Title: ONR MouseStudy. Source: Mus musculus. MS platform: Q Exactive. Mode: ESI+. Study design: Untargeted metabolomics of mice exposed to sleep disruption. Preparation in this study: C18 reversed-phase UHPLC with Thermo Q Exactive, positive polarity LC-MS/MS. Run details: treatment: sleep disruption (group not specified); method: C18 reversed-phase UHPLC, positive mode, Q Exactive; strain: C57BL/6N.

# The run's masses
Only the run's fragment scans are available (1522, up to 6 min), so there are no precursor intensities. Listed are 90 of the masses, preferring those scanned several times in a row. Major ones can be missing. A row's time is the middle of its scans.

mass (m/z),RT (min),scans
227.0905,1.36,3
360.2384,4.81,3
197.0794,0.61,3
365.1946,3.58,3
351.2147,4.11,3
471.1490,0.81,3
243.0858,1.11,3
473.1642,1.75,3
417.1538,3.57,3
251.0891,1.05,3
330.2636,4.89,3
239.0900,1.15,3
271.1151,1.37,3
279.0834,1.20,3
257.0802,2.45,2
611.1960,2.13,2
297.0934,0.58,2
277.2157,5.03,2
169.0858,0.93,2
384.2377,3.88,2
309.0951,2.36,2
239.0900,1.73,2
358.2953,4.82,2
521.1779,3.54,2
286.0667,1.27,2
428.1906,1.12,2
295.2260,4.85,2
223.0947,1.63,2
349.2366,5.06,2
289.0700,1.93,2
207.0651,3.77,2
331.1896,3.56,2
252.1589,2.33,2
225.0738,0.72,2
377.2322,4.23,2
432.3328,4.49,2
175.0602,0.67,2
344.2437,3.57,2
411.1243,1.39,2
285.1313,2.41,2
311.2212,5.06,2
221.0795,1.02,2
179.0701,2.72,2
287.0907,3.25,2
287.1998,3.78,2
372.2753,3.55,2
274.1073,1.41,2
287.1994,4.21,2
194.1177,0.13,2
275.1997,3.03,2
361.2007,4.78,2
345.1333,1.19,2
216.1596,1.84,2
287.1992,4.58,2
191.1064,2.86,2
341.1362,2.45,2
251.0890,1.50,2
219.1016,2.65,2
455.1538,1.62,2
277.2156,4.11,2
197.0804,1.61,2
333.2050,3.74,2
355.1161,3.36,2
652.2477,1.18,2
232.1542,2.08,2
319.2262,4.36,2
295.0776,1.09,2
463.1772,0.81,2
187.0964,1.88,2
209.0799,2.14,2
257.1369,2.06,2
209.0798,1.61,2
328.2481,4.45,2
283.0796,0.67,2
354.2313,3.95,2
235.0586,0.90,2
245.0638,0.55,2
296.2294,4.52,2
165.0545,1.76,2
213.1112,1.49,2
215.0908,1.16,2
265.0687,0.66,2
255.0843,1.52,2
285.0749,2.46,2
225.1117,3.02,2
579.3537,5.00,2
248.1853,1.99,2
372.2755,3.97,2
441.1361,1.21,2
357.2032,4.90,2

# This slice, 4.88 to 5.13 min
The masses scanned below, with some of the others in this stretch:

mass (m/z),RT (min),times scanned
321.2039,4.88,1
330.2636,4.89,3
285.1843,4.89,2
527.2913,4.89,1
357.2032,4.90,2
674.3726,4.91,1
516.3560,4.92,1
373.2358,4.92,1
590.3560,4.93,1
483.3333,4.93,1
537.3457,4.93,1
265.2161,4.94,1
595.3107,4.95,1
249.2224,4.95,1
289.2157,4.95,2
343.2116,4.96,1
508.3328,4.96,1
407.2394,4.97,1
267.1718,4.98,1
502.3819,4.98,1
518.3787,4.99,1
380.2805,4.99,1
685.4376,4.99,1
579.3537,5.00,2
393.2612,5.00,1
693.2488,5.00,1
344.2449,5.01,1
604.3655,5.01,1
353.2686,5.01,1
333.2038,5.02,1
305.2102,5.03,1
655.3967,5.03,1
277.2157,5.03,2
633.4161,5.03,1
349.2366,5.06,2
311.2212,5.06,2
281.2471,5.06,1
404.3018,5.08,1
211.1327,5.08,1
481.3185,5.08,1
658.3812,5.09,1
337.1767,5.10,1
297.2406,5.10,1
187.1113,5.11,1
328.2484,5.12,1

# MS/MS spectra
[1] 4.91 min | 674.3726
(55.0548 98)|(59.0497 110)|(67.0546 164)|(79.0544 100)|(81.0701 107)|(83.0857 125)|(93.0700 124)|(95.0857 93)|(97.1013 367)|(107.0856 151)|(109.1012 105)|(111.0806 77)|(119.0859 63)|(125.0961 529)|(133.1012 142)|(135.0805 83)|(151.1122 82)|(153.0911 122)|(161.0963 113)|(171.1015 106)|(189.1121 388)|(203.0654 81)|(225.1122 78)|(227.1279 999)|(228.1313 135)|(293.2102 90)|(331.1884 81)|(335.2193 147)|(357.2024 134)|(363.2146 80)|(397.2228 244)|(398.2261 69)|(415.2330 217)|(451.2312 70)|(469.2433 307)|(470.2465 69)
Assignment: Fragments with one fitting formula: 151.1122 C10H15O+, 133.1012 C10H13+, 119.0859 C9H11+, 111.0806 C7H11O+, 109.1012 C8H13+, 107.0856 C8H11+, 97.1013 C7H13+, 95.0857 C7H11+, 93.0700 C7H9+, 83.0857 C6H11+, 81.0701 C6H9+, 79.0544 C6H7+, 67.0546 C5H7+, 59.0497 C3H7O+, 55.0548 C4H7+. Formula: undetermined. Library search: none.

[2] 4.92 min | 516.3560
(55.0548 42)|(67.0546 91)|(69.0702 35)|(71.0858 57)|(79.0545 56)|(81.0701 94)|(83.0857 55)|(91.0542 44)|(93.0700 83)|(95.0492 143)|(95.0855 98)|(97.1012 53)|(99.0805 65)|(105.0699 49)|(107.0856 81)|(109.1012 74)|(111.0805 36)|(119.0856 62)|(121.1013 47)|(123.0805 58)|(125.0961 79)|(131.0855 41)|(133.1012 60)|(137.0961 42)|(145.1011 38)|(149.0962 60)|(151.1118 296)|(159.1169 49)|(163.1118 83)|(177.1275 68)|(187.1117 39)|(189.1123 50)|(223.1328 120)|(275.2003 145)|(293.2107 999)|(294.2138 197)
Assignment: Ion formula probably C27H50NO8+.
Assigned peaks:
55.0548 = C4H7+
67.0546 = C5H7+
71.0858 = C5H11+
79.0545 = C6H7+
81.0701 = C6H9+
83.0857 = C6H11+
91.0542 = C7H7+
93.0700 = C7H9+
95.0492 = C6H7O+
95.0855 = C7H11+
97.1012 = C7H13+
99.0805 = C6H11O+
105.0699 = C8H9+
107.0856 = C8H11+
109.1012 = C8H13+
119.0856 = C9H11+
121.1013 = C9H13+
123.0805 = C8H11O+
125.0961 = C8H13O+
131.0855 = C10H11+
133.1012 = C10H13+
137.0961 = C9H13O+
149.0962 = C10H13O+
151.1118 = C10H15O+
159.1169 = C12H15+
163.1118 = C11H15O+
177.1275 = C12H17O+
189.1123 = C9H17O4+
223.1328 = C13H19O3+
275.2003 = C18H27O2+
293.2107 = C18H29O3+

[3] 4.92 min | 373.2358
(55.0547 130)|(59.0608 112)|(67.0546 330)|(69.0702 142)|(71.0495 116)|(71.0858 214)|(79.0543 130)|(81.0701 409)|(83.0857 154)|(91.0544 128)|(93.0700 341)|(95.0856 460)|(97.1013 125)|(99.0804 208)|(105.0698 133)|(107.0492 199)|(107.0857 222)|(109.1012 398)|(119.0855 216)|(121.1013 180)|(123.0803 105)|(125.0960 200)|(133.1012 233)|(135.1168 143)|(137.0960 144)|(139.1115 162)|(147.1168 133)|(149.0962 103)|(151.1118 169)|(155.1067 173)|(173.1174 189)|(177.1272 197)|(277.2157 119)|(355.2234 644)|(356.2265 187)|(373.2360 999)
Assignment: Ion C21H34NaO4+, likely [M+Na]+ of C21H34O4; structure open. This scan alone may not settle the call.
Assigned peaks:
55.0547 = C4H7+
67.0546 = C5H7+
69.0702 = C5H9+
71.0495 = C4H7O+
71.0858 = C5H11+
79.0543 = C6H7+
81.0701 = C6H9+
83.0857 = C6H11+
91.0544 = C7H7+
93.0700 = C7H9+
95.0856 = C7H11+
97.1013 = C7H13+
99.0804 = C6H11O+
105.0698 = C8H9+
107.0492 = C7H7O+
107.0857 = C8H11+
109.1012 = C8H13+
119.0855 = C9H11+
121.1013 = C9H13+
123.0803 = C8H11O+
125.0960 = C8H13O+
133.1012 = C10H13+
135.1168 = C10H15+
137.0960 = C9H13O+
139.1115 = C9H15O+
147.1168 = C11H15+
149.0962 = C10H13O+
151.1118 = C10H15O+
155.1067 = C9H15O2+
173.1174 = C9H17O3+
177.1272 = C12H17O+ (loss of C9H17NaO3)
277.2157 = C18H29O2+ (loss of C3H5NaO2)
355.2234 = C21H32NaO3+ (loss of H2O)
373.2360 = C21H34NaO4+ precursor

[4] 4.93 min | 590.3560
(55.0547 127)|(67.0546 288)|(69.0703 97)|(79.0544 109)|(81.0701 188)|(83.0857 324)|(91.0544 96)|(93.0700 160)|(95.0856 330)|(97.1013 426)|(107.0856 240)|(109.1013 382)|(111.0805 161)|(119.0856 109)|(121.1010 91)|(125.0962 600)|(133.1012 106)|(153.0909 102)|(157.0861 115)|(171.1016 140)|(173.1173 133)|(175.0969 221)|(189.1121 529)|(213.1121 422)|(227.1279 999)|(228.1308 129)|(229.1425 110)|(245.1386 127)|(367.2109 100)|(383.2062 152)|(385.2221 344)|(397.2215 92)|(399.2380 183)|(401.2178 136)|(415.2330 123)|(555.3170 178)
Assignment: Fragments with one fitting formula: 157.0861 C8H13O3+, 133.1012 C10H13+, 121.1010 C9H13+, 119.0856 C9H11+, 109.1013 C8H13+, 107.0856 C8H11+, 97.1013 C7H13+, 95.0856 C7H11+, 93.0700 C7H9+, 91.0544 C7H7+, 83.0857 C6H11+, 81.0701 C6H9+, 79.0544 C6H7+, 69.0703 C5H9+, 67.0546 C5H7+, 55.0547 C4H7+. Ranked ion formulas (unconfirmed): C29H52NO11+, score 0.11. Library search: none.

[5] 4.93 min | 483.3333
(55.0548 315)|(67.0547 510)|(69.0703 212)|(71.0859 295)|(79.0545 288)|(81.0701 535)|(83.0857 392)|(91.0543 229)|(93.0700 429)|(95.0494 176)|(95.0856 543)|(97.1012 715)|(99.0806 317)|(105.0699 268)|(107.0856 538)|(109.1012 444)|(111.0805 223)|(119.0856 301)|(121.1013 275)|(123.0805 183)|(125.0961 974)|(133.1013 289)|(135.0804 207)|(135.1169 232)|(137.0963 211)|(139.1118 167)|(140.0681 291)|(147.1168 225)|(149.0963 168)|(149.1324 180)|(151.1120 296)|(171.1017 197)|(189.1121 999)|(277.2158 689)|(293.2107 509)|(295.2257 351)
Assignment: Fragments with one fitting formula: 151.1120 C10H15O+, 149.1324 C11H17+, 149.0963 C10H13O+, 147.1168 C11H15+, 137.0963 C9H13O+, 135.1169 C10H15+, 133.1013 C10H13+, 121.1013 C9H13+, 119.0856 C9H11+, 109.1012 C8H13+, 107.0856 C8H11+, 105.0699 C8H9+, 99.0806 C6H11O+, 97.1012 C7H13+, 95.0856 C7H11+, 95.0494 C6H7O+, 93.0700 C7H9+, 91.0543 C7H7+, 83.0857 C6H11+, 81.0701 C6H9+, 79.0545 C6H7+, 71.0859 C5H11+, 69.0703 C5H9+, 67.0547 C5H7+, 55.0548 C4H7+. Commonly read as 91.0543 (benzyl or tropylium), though other structures fit. Ranked ion formulas (unconfirmed): C27H47O7+, score 0.31. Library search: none.

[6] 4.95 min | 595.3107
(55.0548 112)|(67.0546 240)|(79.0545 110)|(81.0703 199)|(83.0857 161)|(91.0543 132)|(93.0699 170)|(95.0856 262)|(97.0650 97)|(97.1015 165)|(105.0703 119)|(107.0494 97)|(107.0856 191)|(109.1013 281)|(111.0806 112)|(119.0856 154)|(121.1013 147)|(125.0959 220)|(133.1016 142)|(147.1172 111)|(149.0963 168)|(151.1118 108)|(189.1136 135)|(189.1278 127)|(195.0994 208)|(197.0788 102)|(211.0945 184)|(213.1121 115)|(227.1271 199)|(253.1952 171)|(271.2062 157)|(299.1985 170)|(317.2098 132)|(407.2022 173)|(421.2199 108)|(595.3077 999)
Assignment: Ion formula probably C31H47O11+.
Assigned peaks:
55.0548 = C4H7+
67.0546 = C5H7+
79.0545 = C6H7+
81.0703 = C6H9+
83.0857 = C6H11+
91.0543 = C7H7+
93.0699 = C7H9+
95.0856 = C7H11+
97.0650 = C6H9O+
97.1015 = C7H13+
105.0703 = C8H9+
107.0494 = C7H7O+
107.0856 = C8H11+
109.1013 = C8H13+
111.0806 = C7H11O+
119.0856 = C9H11+
121.1013 = C9H13+
125.0959 = C8H13O+
133.1016 = C10H13+
147.1172 = C11H15+
149.0963 = C10H13O+
151.1118 = C10H15O+
189.1278 = C13H17O+
213.1121 = C11H17O4+
227.1271 = C12H19O4+
253.1952 = C19H25+
271.2062 = C19H27O+
317.2098 = C20H29O3+
421.2199 = C23H33O7+ (loss of C8H14O4)
595.3077 = C31H47O11+ precursor

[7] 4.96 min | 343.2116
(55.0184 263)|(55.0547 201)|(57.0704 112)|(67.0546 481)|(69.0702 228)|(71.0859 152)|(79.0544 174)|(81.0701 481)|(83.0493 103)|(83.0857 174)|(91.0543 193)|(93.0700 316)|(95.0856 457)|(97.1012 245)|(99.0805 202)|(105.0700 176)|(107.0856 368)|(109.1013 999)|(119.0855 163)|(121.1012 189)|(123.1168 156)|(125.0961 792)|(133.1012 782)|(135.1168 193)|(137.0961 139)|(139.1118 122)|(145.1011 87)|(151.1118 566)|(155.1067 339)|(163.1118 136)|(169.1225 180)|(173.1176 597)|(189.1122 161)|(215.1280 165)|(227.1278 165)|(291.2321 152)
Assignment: Ion C18H31O6+, likely [M+H]+ of C18H30O6; structure open.
Assigned peaks:
55.0184 = C3H3O+
55.0547 = C4H7+
57.0704 = C4H9+
67.0546 = C5H7+
69.0702 = C5H9+
71.0859 = C5H11+
79.0544 = C6H7+
81.0701 = C6H9+
83.0493 = C5H7O+
83.0857 = C6H11+
91.0543 = C7H7+
93.0700 = C7H9+
95.0856 = C7H11+
97.1012 = C7H13+
99.0805 = C6H11O+
105.0700 = C8H9+
107.0856 = C8H11+
109.1013 = C8H13+
119.0855 = C9H11+
121.1012 = C9H13+
123.1168 = C9H15+
125.0961 = C8H13O+
133.1012 = C10H13+
135.1168 = C10H15+
137.0961 = C9H13O+
139.1118 = C9H15O+
145.1011 = C11H13+
151.1118 = C10H15O+ (loss of C8H16O5)
155.1067 = C9H15O2+ (loss of C9H16O4)
163.1118 = C11H15O+ (loss of C7H16O5)
169.1225 = C10H17O2+ (loss of C8H14O4)
173.1176 = C9H17O3+ (loss of C9H14O3)
189.1122 = C9H17O4+ (loss of C9H14O2)
215.1280 = C11H19O4+ (loss of C7H12O2)
227.1278 = C12H19O4+ (loss of C6H12O2)

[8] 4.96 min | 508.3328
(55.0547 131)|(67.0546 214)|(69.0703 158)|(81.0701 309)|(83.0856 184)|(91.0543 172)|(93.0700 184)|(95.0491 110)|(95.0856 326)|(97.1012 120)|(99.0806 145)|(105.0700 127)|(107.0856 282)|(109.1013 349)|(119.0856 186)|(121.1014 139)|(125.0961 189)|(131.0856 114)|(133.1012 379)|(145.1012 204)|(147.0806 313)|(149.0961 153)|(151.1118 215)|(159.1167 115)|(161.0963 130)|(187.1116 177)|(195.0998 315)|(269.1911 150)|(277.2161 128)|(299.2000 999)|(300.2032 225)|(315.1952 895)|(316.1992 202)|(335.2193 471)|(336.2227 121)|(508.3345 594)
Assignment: Fragments with one fitting formula: 159.1167 C12H15+, 145.1012 C11H13+, 133.1012 C10H13+, 131.0856 C10H11+, 121.1014 C9H13+, 119.0856 C9H11+, 109.1013 C8H13+, 107.0856 C8H11+, 105.0700 C8H9+, 99.0806 C6H11O+, 97.1012 C7H13+, 95.0856 C7H11+, 93.0700 C7H9+, 91.0543 C7H7+, 83.0856 C6H11+, 81.0701 C6H9+, 69.0703 C5H9+, 67.0546 C5H7+, 55.0547 C4H7+. Commonly read as 91.0543 (benzyl or tropylium), though other structures fit. Formula: undetermined. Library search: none.

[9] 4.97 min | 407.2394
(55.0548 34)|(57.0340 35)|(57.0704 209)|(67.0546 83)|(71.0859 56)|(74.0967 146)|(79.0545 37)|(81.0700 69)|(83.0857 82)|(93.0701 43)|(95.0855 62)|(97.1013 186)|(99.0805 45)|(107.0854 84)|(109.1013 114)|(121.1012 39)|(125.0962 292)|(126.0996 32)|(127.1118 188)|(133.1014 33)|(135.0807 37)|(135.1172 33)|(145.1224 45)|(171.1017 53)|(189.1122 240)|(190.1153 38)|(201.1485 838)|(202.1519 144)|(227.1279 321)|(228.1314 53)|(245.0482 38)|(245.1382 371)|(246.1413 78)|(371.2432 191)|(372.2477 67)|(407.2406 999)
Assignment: Ion C21H36NaO6+, likely [M+Na]+ of C21H36O6; structure open. This scan alone may not settle the call.
Assigned peaks:
55.0548 = C4H7+
57.0340 = C3H5O+
57.0704 = C4H9+
67.0546 = C5H7+
71.0859 = C5H11+
79.0545 = C6H7+
81.0700 = C6H9+
83.0857 = C6H11+
93.0701 = C7H9+
95.0855 = C7H11+
97.1013 = C7H13+
99.0805 = C6H11O+
107.0854 = C8H11+
109.1013 = C8H13+
121.1012 = C9H13+
125.0962 = C8H13O+
127.1118 = C8H15O+
135.0807 = C9H11O+
145.1224 = C8H17O2+
171.1017 = C9H15O3+
189.1122 = C9H17O4+
201.1485 = C11H21O3+
227.1279 = C12H19O4+ (loss of C9H17NaO2)
245.1382 = C12H21O5+ (loss of C9H15NaO)
371.2432 = C20H35O6+ (loss of CHNa)
407.2406 = C21H36NaO6+ precursor

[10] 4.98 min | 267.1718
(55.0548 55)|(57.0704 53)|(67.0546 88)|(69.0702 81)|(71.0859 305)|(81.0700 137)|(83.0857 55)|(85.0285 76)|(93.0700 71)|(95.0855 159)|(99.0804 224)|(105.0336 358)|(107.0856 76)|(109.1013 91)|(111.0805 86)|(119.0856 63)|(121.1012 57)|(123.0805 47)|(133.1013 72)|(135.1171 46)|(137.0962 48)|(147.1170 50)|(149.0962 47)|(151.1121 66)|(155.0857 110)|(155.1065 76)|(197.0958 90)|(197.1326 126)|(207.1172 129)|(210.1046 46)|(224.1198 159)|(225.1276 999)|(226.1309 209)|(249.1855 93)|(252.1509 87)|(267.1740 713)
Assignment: Ion formula probably C19H23O+.
Assigned peaks:
55.0548 = C4H7+
57.0704 = C4H9+
67.0546 = C5H7+
69.0702 = C5H9+ (loss of C14H14O)
71.0859 = C5H11+ (loss of C14H12O)
81.0700 = C6H9+ (loss of C13H14O)
83.0857 = C6H11+ (loss of C13H12O)
93.0700 = C7H9+ (loss of C12H14O)
95.0855 = C7H11+ (loss of C12H12O)
99.0804 = C6H11O+ (loss of C13H12)
105.0336 = C7H5O+ (loss of C12H18)
107.0856 = C8H11+ (loss of C11H12O)
109.1013 = C8H13+ (loss of C11H10O)
111.0805 = C7H11O+ (loss of C12H12)
119.0856 = C9H11+ (loss of C10H12O)
121.1012 = C9H13+ (loss of C10H10O)
123.0805 = C8H11O+ (loss of C11H12)
133.1013 = C10H13+ (loss of C9H10O)
135.1171 = C10H15+ (loss of C9H8O)
137.0962 = C9H13O+ (loss of C10H10)
147.1170 = C11H15+ (loss of C8H8O)
149.0962 = C10H13O+ (loss of C9H10)
151.1121 = C10H15O+ (loss of C9H8)
155.0857 = C12H11+ (loss of C7H12O)
197.0958 = C14H13O+ (loss of C5H10)
197.1326 = C15H17+ (loss of C4H6O)
207.1172 = C16H15+ (loss of C3H8O)
224.1198 = C16H16O+•
225.1276 = C16H17O+ (loss of C3H6)
267.1740 = C19H23O+ precursor

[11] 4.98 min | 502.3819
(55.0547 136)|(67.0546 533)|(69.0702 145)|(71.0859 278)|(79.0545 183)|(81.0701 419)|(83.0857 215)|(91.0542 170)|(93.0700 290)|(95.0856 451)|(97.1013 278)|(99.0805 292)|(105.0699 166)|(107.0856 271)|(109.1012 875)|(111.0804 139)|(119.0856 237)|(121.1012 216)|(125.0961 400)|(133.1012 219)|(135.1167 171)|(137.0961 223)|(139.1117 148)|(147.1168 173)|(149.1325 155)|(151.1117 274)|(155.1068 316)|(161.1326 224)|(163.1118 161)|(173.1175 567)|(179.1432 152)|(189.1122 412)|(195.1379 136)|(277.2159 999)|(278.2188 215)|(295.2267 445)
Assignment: Fragments with one fitting formula: 173.1175 C9H17O3+, 161.1326 C12H17+, 149.1325 C11H17+, 147.1168 C11H15+, 135.1167 C10H15+, 133.1012 C10H13+, 121.1012 C9H13+, 119.0856 C9H11+, 109.1012 C8H13+, 107.0856 C8H11+, 105.0699 C8H9+, 97.1013 C7H13+, 95.0856 C7H11+, 93.0700 C7H9+, 91.0542 C7H7+, 83.0857 C6H11+, 81.0701 C6H9+, 79.0545 C6H7+, 71.0859 C5H11+, 69.0702 C5H9+, 67.0546 C5H7+, 55.0547 C4H7+. Commonly read as 91.0542 (benzyl or tropylium), though other structures fit. Formula: undetermined. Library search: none.

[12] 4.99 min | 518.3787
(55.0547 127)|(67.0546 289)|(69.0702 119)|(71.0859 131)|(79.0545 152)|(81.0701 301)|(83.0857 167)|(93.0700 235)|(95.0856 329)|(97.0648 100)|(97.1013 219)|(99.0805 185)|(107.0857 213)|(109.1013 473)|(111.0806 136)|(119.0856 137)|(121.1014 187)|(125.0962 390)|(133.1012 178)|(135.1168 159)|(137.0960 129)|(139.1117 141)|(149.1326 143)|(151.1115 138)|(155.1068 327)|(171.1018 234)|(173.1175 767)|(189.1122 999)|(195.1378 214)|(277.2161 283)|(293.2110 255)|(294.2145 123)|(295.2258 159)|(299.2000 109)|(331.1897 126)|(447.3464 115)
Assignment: Fragments with one fitting formula: 173.1175 C9H17O3+, 155.1068 C9H15O2+, 149.1326 C11H17+, 135.1168 C10H15+, 133.1012 C10H13+, 121.1014 C9H13+, 119.0856 C9H11+, 111.0806 C7H11O+, 109.1013 C8H13+, 107.0857 C8H11+, 97.1013 C7H13+, 95.0856 C7H11+, 93.0700 C7H9+, 83.0857 C6H11+, 81.0701 C6H9+, 79.0545 C6H7+, 71.0859 C5H11+, 69.0702 C5H9+, 67.0546 C5H7+, 55.0547 C4H7+. Formula: undetermined. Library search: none.

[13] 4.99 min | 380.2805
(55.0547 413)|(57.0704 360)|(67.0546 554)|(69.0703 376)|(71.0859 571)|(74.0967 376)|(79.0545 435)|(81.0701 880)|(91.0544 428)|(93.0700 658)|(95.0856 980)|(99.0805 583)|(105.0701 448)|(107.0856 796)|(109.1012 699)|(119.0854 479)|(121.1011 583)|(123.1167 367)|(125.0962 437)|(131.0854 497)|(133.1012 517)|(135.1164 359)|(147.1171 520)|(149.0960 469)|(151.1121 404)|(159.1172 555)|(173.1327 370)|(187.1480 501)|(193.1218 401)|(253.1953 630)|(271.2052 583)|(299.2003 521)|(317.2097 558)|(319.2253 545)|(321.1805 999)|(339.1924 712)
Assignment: Ion formula probably C22H38NO4+. This ion alone may not settle the call.
Assigned peaks:
55.0547 = C4H7+
57.0704 = C4H9+
67.0546 = C5H7+
69.0703 = C5H9+
71.0859 = C5H11+
74.0967 = C4H12N+
79.0545 = C6H7+
81.0701 = C6H9+
91.0544 = C7H7+
93.0700 = C7H9+
95.0856 = C7H11+
99.0805 = C6H11O+
105.0701 = C8H9+
107.0856 = C8H11+
109.1012 = C8H13+
119.0854 = C9H11+
121.1011 = C9H13+
123.1167 = C9H15+
125.0962 = C8H13O+
131.0854 = C10H11+
133.1012 = C10H13+
135.1164 = C10H15+
147.1171 = C11H15+
149.0960 = C10H13O+
151.1121 = C10H15O+
159.1172 = C12H15+
173.1327 = C13H17+
187.1480 = C14H19+ (loss of C8H19NO4)
193.1218 = C12H17O2+ (loss of C10H21NO2)
253.1953 = C19H25+
271.2052 = C19H27O+
299.2003 = C20H27O2+
317.2097 = C20H29O3+
319.2253 = C20H31O3+ (loss of C2H7NO)

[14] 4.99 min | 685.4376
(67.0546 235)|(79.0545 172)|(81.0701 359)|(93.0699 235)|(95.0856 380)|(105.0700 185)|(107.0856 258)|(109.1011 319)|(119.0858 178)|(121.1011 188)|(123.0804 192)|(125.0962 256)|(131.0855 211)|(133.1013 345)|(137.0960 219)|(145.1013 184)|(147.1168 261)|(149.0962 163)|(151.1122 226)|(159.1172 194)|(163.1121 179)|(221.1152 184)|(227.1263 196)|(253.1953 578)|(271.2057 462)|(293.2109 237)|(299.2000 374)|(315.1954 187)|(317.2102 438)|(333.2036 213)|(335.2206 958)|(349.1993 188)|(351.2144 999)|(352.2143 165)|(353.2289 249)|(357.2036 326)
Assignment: Fragments with one fitting formula: 163.1121 C11H15O+, 159.1172 C12H15+, 151.1122 C10H15O+, 149.0962 C10H13O+, 147.1168 C11H15+, 145.1013 C11H13+, 133.1013 C10H13+, 131.0855 C10H11+, 125.0962 C8H13O+, 121.1011 C9H13+, 119.0858 C9H11+, 109.1011 C8H13+, 107.0856 C8H11+, 105.0700 C8H9+, 95.0856 C7H11+, 93.0699 C7H9+, 81.0701 C6H9+, 79.0545 C6H7+, 67.0546 C5H7+. Formula: undetermined. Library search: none.

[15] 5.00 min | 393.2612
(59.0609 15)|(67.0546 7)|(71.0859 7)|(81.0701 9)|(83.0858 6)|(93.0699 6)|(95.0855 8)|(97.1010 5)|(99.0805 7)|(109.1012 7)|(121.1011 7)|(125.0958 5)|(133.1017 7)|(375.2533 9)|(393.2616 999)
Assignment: Ion formula probably C23H37O5+. This scan alone may not settle the call.
Assigned peaks:
67.0546 = C5H7+
71.0859 = C5H11+
81.0701 = C6H9+
83.0858 = C6H11+
93.0699 = C7H9+
95.0855 = C7H11+
97.1010 = C7H13+
99.0805 = C6H11O+
109.1012 = C8H13+
121.1011 = C9H13+
125.0958 = C8H13O+
133.1017 = C10H13+
375.2533 = C23H35O4+ (loss of H2O)
393.2616 = C23H37O5+ precursor

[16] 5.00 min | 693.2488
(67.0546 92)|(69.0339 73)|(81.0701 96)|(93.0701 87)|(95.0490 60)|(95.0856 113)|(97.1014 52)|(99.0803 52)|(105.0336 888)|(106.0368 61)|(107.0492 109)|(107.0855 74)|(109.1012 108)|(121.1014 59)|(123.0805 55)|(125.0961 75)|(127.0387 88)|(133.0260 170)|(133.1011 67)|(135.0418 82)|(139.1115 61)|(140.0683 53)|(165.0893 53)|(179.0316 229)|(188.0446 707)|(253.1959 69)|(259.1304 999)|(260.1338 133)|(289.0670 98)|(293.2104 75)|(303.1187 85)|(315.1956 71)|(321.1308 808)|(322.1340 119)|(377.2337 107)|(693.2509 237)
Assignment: Fragments with one fitting formula: 133.1011 C10H13+, 121.1014 C9H13+, 109.1012 C8H13+, 107.0855 C8H11+, 97.1014 C7H13+, 95.0856 C7H11+, 93.0701 C7H9+, 81.0701 C6H9+, 69.0339 C4H5O+, 67.0546 C5H7+. Formula: undetermined. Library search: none.

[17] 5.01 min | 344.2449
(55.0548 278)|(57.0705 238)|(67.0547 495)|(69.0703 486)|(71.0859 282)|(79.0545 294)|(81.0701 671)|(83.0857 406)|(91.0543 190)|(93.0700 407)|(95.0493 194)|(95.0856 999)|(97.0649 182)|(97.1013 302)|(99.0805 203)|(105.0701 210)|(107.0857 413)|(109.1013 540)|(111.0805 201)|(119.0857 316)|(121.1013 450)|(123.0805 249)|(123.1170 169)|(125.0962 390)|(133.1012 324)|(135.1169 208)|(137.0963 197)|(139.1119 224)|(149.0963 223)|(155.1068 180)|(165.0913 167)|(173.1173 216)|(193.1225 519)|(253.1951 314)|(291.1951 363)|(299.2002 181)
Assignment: Ion C18H34NO5+, likely [M+NH4]+ of C18H30O5; structure open. This scan alone may not settle the call.
Assigned peaks:
55.0548 = C4H7+
57.0705 = C4H9+
67.0547 = C5H7+
69.0703 = C5H9+
71.0859 = C5H11+
79.0545 = C6H7+
81.0701 = C6H9+
83.0857 = C6H11+
91.0543 = C7H7+
93.0700 = C7H9+
95.0493 = C6H7O+
95.0856 = C7H11+
97.0649 = C6H9O+
97.1013 = C7H13+
99.0805 = C6H11O+
105.0701 = C8H9+
107.0857 = C8H11+
109.1013 = C8H13+
111.0805 = C7H11O+
119.0857 = C9H11+
121.1013 = C9H13+
123.0805 = C8H11O+
123.1170 = C9H15+
125.0962 = C8H13O+
133.1012 = C10H13+
135.1169 = C10H15+
137.0963 = C9H13O+
139.1119 = C9H15O+
149.0963 = C10H13O+
155.1068 = C9H15O2+ (loss of C9H19NO3)
165.0913 = C10H13O2+
173.1173 = C9H17O3+ (loss of C9H17NO2)
291.1951 = C18H27O3+ (loss of 2 H2O + NH3)

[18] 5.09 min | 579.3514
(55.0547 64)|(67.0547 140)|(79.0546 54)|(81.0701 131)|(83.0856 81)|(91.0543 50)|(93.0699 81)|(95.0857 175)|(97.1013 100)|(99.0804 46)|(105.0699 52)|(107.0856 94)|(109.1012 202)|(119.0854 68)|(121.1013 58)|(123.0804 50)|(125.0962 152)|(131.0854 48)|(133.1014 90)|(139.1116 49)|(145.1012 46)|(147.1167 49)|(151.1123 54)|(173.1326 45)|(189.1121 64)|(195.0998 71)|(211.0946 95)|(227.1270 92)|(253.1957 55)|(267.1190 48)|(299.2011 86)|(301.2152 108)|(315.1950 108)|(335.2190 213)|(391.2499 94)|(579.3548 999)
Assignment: Fragments with one fitting formula: 173.1326 C13H17+, 151.1123 C10H15O+, 147.1167 C11H15+, 145.1012 C11H13+, 133.1014 C10H13+, 131.0854 C10H11+, 121.1013 C9H13+, 119.0854 C9H11+, 109.1012 C8H13+, 107.0856 C8H11+, 105.0699 C8H9+, 97.1013 C7H13+, 95.0857 C7H11+, 93.0699 C7H9+, 91.0543 C7H7+, 83.0856 C6H11+, 81.0701 C6H9+, 79.0546 C6H7+, 67.0547 C5H7+, 55.0547 C4H7+. Commonly read as 91.0543 (benzyl or tropylium), though other structures fit. Ranked ion formulas (unconfirmed): C30H52NaO9+, score 0.10. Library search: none.

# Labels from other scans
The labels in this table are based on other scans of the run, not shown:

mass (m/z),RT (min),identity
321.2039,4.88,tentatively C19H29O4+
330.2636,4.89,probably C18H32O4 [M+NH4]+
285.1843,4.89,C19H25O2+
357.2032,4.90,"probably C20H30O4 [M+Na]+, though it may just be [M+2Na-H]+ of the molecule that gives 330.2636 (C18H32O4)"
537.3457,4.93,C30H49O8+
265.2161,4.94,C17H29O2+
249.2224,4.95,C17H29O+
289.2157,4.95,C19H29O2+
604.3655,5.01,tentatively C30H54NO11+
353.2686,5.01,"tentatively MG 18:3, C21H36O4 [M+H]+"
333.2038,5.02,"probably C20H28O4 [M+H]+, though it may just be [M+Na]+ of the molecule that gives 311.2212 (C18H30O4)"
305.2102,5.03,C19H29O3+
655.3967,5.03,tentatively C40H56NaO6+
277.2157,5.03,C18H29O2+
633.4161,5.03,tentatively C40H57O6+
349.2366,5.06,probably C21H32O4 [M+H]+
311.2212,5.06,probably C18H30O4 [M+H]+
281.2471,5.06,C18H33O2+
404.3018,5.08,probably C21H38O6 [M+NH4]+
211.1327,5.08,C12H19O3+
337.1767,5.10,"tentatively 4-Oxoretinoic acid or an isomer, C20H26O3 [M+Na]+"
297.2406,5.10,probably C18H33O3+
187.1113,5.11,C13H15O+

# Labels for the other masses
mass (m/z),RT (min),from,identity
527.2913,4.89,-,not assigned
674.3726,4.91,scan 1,not assigned
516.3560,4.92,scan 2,tentatively C27H50NO8+
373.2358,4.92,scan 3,probably C21H34O4 [M+Na]+
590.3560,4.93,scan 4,not assigned
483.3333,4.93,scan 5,not assigned
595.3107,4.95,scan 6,tentatively C31H47O11+
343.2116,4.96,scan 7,probably C18H30O6 [M+H]+
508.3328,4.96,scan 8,not assigned
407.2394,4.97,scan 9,probably C21H36O6 [M+Na]+
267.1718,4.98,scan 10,tentatively C19H23O+
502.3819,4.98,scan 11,not assigned
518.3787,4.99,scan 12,not assigned
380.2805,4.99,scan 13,tentatively C22H38NO4+
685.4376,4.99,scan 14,not assigned
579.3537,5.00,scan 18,not assigned
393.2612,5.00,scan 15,tentatively C23H37O5+
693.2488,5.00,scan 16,not assigned
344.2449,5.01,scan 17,probably C18H30O5 [M+NH4]+
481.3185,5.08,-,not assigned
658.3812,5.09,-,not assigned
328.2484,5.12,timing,probably [M+NH4]+ of the molecule that gives 311.2212 (C18H30O4)

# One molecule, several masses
- At 5.06 min, 2 masses probably come from one molecule, C18H30O4: 311.2212 [M+H]+ and 328.2484 [M+NH4]+.